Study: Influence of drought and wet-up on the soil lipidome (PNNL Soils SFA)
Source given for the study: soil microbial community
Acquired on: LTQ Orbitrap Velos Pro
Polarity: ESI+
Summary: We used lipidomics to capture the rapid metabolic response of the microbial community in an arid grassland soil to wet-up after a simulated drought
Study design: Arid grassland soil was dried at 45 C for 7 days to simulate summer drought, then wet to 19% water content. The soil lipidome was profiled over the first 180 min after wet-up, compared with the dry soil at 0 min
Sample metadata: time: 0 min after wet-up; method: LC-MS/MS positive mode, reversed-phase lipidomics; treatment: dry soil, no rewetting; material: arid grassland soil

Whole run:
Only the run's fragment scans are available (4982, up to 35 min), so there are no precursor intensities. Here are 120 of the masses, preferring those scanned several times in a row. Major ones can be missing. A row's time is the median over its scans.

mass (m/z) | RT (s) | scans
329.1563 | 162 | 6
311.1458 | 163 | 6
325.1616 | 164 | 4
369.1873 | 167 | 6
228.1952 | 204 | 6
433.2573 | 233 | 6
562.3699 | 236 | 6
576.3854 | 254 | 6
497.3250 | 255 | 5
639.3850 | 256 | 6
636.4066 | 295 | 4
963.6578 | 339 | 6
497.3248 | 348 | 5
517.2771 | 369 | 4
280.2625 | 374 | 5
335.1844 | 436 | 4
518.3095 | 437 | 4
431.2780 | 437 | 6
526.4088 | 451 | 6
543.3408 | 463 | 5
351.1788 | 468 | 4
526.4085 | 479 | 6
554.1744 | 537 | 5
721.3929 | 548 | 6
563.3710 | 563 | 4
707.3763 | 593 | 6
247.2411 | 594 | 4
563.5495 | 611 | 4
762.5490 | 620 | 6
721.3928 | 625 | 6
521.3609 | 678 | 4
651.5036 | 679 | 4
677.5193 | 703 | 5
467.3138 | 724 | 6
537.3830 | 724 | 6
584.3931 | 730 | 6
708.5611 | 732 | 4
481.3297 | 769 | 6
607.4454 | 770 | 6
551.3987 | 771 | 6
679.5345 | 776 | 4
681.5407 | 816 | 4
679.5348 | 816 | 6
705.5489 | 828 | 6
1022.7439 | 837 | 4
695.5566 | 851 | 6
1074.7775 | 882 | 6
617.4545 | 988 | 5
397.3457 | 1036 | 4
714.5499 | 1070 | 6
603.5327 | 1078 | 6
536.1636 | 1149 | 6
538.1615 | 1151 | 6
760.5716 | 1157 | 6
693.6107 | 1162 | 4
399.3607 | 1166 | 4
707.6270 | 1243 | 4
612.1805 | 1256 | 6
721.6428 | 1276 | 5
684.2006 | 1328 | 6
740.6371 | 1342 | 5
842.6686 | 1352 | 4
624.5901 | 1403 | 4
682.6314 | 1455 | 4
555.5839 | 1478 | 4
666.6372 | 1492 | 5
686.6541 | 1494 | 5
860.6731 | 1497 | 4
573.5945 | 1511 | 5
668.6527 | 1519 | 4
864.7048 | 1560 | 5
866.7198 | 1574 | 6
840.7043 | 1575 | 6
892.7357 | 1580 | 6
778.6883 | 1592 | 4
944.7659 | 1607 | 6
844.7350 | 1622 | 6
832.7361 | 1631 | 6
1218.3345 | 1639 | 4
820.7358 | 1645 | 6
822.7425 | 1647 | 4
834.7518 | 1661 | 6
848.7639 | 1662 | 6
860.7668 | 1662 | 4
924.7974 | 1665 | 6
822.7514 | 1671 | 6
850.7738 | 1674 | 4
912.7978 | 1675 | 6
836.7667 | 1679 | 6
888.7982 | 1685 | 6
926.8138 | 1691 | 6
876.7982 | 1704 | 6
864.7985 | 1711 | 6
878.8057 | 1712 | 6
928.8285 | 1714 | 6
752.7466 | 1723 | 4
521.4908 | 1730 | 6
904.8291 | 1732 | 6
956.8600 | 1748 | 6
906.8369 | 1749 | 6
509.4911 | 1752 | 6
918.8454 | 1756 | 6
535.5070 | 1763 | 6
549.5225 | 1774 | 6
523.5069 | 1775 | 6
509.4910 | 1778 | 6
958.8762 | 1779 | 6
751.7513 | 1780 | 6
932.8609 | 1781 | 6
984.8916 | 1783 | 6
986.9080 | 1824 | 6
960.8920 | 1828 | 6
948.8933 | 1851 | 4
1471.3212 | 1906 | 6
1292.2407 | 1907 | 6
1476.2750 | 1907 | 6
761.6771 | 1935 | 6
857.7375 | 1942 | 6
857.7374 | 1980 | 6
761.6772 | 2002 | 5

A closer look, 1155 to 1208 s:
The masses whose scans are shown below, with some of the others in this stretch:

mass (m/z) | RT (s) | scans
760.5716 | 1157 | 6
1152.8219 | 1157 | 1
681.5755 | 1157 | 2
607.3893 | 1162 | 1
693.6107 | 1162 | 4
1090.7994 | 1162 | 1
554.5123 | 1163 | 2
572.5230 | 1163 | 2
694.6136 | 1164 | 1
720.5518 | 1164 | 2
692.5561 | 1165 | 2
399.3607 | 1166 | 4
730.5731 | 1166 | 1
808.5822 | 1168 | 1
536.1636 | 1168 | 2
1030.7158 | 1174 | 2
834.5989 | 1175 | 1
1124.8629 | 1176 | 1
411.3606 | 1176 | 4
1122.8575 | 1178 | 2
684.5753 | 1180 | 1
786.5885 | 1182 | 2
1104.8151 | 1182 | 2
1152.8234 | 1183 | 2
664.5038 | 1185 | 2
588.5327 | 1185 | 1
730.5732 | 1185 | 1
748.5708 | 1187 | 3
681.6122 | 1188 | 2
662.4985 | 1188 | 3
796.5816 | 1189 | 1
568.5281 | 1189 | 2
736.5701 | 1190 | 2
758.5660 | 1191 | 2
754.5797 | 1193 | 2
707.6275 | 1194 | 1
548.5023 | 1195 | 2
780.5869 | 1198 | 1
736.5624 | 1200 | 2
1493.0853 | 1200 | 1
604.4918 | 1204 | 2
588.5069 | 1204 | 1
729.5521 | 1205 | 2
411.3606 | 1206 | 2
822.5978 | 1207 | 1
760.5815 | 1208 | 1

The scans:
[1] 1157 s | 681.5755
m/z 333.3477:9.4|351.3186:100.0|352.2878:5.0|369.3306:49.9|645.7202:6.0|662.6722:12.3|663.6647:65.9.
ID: The ion is C40H77N2O6+. A better scan would help confirm this. Much of the strong signal is not assigned to this ion.

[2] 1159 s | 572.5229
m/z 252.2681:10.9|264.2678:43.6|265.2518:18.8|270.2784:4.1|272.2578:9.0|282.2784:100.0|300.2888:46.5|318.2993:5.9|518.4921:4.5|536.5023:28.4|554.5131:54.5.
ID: A weak lead: Cer 34:0;O4, C34H69NO5, [M+H]+. Confidence 0.56.
Peaks: m/z 252.2681 C17H34N+ | m/z 264.2678 C18H34N+ | m/z 265.2518 C18H33O+ | m/z 270.2784 C17H36NO+ | m/z 272.2578 C16H34NO2+ | m/z 282.2784 C18H36NO+ | m/z 300.2888 C18H38NO2+ | m/z 318.2993 C18H40NO3+ | m/z 518.4921 C34H64NO2+ (3 H2O lost) | m/z 536.5023 C34H66NO3+ (2 H2O lost) | m/z 554.5131 C34H68NO4+ (H2O lost)

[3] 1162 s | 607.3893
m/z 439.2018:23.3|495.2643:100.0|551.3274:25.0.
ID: Ion C38H56O4P+, likely [M+H]+ of C38H55O4P; structure open. Confidence 0.88. Likely class: Organic phosphoric acids and derivatives.
Peaks: m/z 439.2018 C26H32O4P+ | m/z 495.2643 C30H40O4P+ | m/z 551.3274 C34H48O4P+ (C4H8 lost)
Structure candidates for C38H55O4P [M+H]+, most likely first: CC(C)(C)c1ccc(OP(=O)(Oc2ccc(C(C)(C)C)cc2C(C)(C)C)Oc2ccc(C(C)(C)C)cc2C(C)(C)C)cc1 (in silico) 0.16 | (2-tert-butylphenyl) bis(2,4-ditert-butylphenyl) phosphate, CC(C)(C)c1ccc(OP(=O)(Oc2ccccc2C(C)(C)C)Oc2ccc(C(C)(C)C)cc2C(C)(C)C)c(C(C)(C)C)c1 0.04 | not listed 0.80

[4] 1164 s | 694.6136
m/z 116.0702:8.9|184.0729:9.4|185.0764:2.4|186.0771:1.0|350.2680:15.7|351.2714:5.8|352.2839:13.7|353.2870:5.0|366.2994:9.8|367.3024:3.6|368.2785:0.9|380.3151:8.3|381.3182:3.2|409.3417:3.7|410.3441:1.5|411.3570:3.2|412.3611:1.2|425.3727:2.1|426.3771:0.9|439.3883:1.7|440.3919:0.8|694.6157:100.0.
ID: Formula candidates: C43H84NO3S+ 0.68. Top candidate: [M+H]+ of C43H83NO3S. Under C43H84NO3S+: fragments: 380.3151 C23H42NO3+, 366.2994 C22H40NO3+, 352.2839 C21H38NO3+, 350.2680 C21H36NO3+, 116.0702 C5H10NO2+.

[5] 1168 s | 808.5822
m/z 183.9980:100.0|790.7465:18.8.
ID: Tentative composition C46H83NO8P+. Much of the strong signal is not assigned to this ion.

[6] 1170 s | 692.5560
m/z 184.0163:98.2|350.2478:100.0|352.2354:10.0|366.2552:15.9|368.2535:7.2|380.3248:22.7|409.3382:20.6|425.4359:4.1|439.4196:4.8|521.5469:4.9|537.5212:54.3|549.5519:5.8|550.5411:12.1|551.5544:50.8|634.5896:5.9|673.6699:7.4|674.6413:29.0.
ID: Tentative composition C38H79NO7P+. A better scan would help confirm this.

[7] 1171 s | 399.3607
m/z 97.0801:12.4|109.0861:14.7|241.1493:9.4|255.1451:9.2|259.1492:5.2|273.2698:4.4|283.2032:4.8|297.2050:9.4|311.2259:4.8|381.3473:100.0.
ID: Tentative composition C28H47O+.

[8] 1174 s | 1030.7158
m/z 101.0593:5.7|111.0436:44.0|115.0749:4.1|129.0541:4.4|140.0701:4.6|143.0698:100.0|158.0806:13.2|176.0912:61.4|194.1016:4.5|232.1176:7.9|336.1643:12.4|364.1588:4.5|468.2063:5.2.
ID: Small ions: 158.0806 C7H12NO3+, 143.0698 C7H11O3+, 111.0436 C6H7O2+, 101.0593 C5H9O2+.

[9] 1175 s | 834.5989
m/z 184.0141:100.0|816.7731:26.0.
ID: Tentative composition C48H85NO8P+. A better scan would help confirm this. Confidence 0.70.

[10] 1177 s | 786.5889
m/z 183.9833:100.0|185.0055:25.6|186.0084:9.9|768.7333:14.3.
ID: Tentative composition C44H83NO8P+. What was isolated is the M+2 isotope of that ion.

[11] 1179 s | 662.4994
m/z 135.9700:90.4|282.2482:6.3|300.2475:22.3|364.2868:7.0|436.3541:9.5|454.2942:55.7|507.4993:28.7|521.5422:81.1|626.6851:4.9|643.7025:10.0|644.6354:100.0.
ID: Likely inorganic or metal-containing ion. Confidence 0.65.

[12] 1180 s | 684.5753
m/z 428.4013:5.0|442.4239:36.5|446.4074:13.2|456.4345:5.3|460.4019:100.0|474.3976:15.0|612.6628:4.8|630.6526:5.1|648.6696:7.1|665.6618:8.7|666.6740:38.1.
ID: The ion is C40H78NO7+. A better scan would help confirm this.

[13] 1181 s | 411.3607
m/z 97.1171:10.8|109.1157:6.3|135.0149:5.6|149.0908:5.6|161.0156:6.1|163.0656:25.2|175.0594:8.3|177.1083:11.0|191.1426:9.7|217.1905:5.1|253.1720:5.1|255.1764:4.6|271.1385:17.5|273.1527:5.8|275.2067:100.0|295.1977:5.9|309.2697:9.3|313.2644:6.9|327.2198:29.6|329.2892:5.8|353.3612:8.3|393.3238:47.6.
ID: The ion is C29H47O+. A better scan would help confirm this. Much of the strong signal is not assigned to this ion.

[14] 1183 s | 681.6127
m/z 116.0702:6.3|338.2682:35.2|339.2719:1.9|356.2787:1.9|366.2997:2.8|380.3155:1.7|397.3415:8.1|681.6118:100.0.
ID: Tentative composition C41H81N2O5+. Confidence 0.53.
Peaks: m/z 116.0702 C5H10NO2+ | m/z 338.2682 C20H36NO3+ | m/z 356.2787 C20H38NO4+ | m/z 366.2997 C22H40NO3+ | m/z 380.3155 C23H42NO3+ | m/z 397.3415 C23H45N2O3+ | m/z 681.6118 C41H81N2O5+ (precursor)
Structure candidates for C41H80N2O5 [M+H]+, most likely first: CCCCCCCCCCCCCCCCCC(=O)OC(CCCCCCCCC)CCCCCCCC(=O)NC(CCCN)C(=O)O 0.24 | CCCCCCCCCCCCCCCCCC(=O)OC(CCCCCCCCCCCCCCC)CC(=O)NC(CCCN)C(=O)O 0.11 | 5-amino-2-(9-hexadecanoyloxyicosanoylamino)pentanoic acid, CCCCCCCCCCCCCCCC(=O)OC(CCCCCCCCCCC)CCCCCCCC(=O)NC(CCCN)C(=O)O 0.06 | not listed 0.59

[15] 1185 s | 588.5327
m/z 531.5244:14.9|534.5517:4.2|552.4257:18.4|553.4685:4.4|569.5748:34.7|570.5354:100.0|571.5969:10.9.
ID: Likely inorganic or metal-containing ion. Confidence 0.65.

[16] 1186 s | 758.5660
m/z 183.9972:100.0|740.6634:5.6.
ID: Tentative composition C42H81NO8P+. A better scan would help confirm this. Much of the strong signal is not assigned to this ion.

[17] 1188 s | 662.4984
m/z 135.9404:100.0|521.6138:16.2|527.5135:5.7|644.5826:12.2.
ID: Likely inorganic or metal-containing ion. A better scan would help confirm this. Confidence 0.78.

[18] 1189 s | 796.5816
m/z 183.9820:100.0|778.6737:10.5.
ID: Tentative composition C45H83NO8P+. Much of the strong signal is not assigned to this ion.

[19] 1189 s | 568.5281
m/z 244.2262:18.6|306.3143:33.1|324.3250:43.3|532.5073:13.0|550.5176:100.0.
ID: A weak lead: Cer 35:1;O3, C35H69NO4, [M+H]+. Confidence 0.56.
Peaks: m/z 244.2262 C14H30NO2+ | m/z 306.3143 C21H40N+ | m/z 324.3250 C21H42NO+ | m/z 532.5073 C35H66NO2+ (2 H2O lost) | m/z 550.5176 C35H68NO3+ (H2O lost)

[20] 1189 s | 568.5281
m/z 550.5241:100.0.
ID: The ion is C35H70NO4+.

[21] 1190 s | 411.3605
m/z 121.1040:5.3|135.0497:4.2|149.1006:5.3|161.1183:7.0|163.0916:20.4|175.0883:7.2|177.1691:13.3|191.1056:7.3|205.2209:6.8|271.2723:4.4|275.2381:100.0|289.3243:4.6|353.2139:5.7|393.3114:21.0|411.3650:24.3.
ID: Tentative composition C29H47O+. A better scan would help confirm this.

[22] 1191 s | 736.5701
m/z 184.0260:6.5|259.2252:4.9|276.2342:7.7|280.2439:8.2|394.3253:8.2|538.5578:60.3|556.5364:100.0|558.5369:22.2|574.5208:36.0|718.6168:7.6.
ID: The ion is C43H78NO8+. A better scan would help confirm this.

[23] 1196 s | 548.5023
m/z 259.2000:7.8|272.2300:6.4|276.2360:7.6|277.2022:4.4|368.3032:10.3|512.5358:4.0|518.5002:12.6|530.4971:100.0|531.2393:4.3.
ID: The ion is C35H66NO3+. A better scan would help confirm this.

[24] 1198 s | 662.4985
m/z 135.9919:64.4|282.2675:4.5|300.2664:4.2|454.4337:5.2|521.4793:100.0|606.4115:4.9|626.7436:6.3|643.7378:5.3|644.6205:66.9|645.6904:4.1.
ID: Likely inorganic or metal-containing ion. A better scan would help confirm this. Confidence 0.78.

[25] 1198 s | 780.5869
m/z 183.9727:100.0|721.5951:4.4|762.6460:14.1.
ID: Tentative composition C45H83NO7P+. Much of the strong signal is not assigned to this ion.

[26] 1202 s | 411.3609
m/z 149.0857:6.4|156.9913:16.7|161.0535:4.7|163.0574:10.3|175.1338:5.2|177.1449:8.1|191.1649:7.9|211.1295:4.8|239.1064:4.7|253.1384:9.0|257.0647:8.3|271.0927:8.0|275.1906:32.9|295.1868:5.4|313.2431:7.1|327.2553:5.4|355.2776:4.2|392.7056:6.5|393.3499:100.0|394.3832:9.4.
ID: Tentative composition C29H47O+. Confidence 0.84.
Peaks: m/z 393.3499 C29H45+ (H2O lost)
Structure candidates for C29H46O [M+H]+, most likely first: 4,4-Dimethylcholesta-8,14,24-trienol, CC(C)=CCCC(C)C1CC=C2C3=C(CCC21C)C1(C)CCC(O)C(C)(C)C1CC3 0.36 | not listed 0.64

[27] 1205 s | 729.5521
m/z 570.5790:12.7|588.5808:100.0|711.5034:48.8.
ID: The ion is C40H78N2O7P+. A better scan would help confirm this.

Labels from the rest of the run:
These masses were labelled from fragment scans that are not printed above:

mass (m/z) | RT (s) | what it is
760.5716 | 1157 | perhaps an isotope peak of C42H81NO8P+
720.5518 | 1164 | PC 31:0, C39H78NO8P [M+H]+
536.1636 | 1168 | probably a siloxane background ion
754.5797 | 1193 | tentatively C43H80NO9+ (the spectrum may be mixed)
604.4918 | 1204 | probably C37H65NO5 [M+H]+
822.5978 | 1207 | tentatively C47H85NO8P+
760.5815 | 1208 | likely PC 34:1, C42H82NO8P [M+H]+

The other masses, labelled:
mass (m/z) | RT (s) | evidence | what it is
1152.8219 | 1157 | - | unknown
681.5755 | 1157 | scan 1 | probably C40H77N2O6+ (the spectrum may be mixed)
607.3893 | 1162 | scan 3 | probably C38H55O4P [M+H]+
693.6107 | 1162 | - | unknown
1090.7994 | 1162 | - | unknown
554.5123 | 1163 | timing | probably [M+H-H2O]+ of the molecule that gives 572.5230 (tentatively Cer 34:0;O4)
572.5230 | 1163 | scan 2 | tentatively Cer 34:0;O4, C34H69NO5 [M+H]+
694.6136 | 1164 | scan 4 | unknown
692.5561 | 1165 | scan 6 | tentatively C38H79NO7P+
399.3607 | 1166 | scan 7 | tentatively C28H47O+
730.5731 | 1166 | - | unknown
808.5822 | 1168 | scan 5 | tentatively C46H83NO8P+ (the spectrum may be mixed)
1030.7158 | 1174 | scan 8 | unknown
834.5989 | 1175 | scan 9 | tentatively C48H85NO8P+
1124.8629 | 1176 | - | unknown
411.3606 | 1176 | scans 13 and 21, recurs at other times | probably C29H47O+ (the spectrum may be mixed) (perhaps background, or a peak's tail)
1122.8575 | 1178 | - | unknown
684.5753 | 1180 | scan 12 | probably C40H78NO7+
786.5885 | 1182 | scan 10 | perhaps an isotope peak of C44H83NO8P+
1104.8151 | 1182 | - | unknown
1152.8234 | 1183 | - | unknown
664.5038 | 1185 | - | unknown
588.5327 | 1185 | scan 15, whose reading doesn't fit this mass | unknown
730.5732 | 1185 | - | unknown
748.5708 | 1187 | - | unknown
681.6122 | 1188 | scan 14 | tentatively C41H81N2O5+
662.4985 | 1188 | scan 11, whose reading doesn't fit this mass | unknown
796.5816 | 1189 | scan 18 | tentatively C45H83NO8P+ (the spectrum may be mixed)
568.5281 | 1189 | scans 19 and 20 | tentatively Cer 35:1;O3, C35H69NO4 [M+H]+
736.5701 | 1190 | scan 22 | probably C43H78NO8+
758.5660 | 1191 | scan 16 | tentatively C42H81NO8P+ (the spectrum may be mixed)
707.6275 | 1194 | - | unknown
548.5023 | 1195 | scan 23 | probably C35H66NO3+
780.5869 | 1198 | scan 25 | tentatively C45H83NO7P+ (the spectrum may be mixed)
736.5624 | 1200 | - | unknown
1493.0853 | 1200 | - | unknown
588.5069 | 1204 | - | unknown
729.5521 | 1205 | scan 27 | probably C40H78N2O7P+
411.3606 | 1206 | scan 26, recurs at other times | tentatively C29H47O+ (perhaps background, or a peak's tail)

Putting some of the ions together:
- At 1163 s, 2 masses probably come from one molecule, tentatively Cer 34:0;O4 (C34H69NO5): 572.5230 [M+H]+ and 554.5123 [M+H-H2O]+.